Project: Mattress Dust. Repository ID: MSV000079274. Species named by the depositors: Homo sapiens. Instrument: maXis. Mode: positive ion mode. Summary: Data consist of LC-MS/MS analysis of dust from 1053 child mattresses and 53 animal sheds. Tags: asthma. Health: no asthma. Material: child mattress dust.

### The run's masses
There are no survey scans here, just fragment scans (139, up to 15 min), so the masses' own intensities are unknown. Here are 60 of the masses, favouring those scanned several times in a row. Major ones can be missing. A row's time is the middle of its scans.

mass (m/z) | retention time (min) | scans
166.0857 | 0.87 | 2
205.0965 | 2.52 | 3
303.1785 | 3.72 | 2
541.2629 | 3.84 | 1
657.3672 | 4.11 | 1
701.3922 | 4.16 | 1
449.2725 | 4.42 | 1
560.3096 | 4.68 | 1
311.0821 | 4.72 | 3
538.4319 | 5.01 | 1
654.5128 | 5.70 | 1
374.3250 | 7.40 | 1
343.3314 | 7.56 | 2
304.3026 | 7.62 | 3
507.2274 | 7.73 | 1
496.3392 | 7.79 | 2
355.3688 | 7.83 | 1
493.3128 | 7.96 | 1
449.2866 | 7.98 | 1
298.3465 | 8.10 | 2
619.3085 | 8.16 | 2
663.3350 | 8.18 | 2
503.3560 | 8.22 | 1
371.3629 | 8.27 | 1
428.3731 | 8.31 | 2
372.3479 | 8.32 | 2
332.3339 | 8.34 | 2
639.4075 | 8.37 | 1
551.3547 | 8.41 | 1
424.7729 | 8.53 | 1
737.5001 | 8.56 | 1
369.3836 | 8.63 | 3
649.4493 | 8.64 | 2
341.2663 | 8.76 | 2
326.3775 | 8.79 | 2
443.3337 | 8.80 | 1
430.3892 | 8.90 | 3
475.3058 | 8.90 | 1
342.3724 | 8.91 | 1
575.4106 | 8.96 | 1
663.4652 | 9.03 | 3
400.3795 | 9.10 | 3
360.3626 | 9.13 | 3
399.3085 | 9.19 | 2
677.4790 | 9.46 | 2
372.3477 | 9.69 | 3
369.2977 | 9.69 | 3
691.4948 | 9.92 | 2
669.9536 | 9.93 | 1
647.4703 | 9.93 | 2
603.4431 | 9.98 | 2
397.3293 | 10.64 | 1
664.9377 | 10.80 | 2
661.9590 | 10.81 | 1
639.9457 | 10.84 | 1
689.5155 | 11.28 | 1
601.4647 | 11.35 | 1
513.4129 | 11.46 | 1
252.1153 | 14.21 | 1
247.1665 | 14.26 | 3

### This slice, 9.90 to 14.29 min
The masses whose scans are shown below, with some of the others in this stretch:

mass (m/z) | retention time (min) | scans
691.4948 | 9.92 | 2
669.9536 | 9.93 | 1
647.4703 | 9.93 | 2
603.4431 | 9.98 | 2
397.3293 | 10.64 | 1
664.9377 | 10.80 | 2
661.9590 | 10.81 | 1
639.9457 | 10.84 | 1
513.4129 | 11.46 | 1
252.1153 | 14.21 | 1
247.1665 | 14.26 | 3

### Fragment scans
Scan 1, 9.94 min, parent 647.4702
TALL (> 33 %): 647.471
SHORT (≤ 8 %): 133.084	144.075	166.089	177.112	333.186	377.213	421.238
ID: C33H68NaO10+; most likely C33H68O10 as [M+Na]+. No structure assigned. (p = 0.76).
Assigned peaks: 647.471 C33H68NaO10+ precursor; 421.238 C18H38NaO9+; 377.213 C16H34NaO8+; 177.112 C8H17O4+; 133.084 C6H13O3+
Chance of each structure for C33H68O10 [M+Na]+: CCCCCCCCCCCCCCCOCCOCCOCCOCCOCCOCCOCCOCCOCCO (39%); CCCCCCCCCCCCCOCCOCCOCCOCCOCCOCCOCCOCCOCCOCC (12%); CCCCCCCCCCCCOCC(C)OCC(C)OCC(C)OCCOCCOCCOCCOCCOCCO (5%); not listed (44%)

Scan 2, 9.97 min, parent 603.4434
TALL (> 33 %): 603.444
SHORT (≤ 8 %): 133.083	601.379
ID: Ion formula probably C31H64NaO9+. This scan alone may not settle the call.

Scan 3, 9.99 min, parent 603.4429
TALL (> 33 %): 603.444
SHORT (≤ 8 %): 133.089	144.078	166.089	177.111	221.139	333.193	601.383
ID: Ion formula probably C31H64NaO9+. This scan alone may not settle the call.

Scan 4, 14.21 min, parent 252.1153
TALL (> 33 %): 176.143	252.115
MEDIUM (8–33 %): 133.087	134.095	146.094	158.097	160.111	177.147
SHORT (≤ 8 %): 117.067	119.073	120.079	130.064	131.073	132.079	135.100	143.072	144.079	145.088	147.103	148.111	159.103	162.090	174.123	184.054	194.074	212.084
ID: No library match. Candidate ion formulas, none certain: C14H19ClNO+, score 0.19; C12H18N3OS+, score 0.12.

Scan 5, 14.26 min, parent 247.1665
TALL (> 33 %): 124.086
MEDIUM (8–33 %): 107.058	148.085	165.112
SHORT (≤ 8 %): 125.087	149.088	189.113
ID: Ion formula probably C12H19N6+. (p = 0.74).
Assigned peaks: 189.113 C10H13N4+ (loss of C2H6N2); 165.112 C8H13N4+ (loss of C4H6N2); 148.085 C8H10N3+ (loss of C4H9N3); 124.086 C6H10N3+ (loss of C6H9N3)

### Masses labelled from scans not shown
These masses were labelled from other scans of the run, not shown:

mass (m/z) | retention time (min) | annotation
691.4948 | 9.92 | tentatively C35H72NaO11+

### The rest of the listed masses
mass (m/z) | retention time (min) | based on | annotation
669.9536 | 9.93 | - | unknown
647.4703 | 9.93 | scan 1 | probably C33H68O10 [M+Na]+
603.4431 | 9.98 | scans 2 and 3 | tentatively C31H64NaO9+
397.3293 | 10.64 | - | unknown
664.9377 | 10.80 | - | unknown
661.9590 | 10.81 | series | likely a PEG-type polymer or detergent, one of a series 44.026 Da apart in neutral mass
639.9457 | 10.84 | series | likely a PEG-type polymer or detergent, one of a series 44.026 Da apart in neutral mass
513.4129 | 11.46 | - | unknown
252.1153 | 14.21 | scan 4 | unknown
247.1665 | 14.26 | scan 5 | tentatively C12H19N6+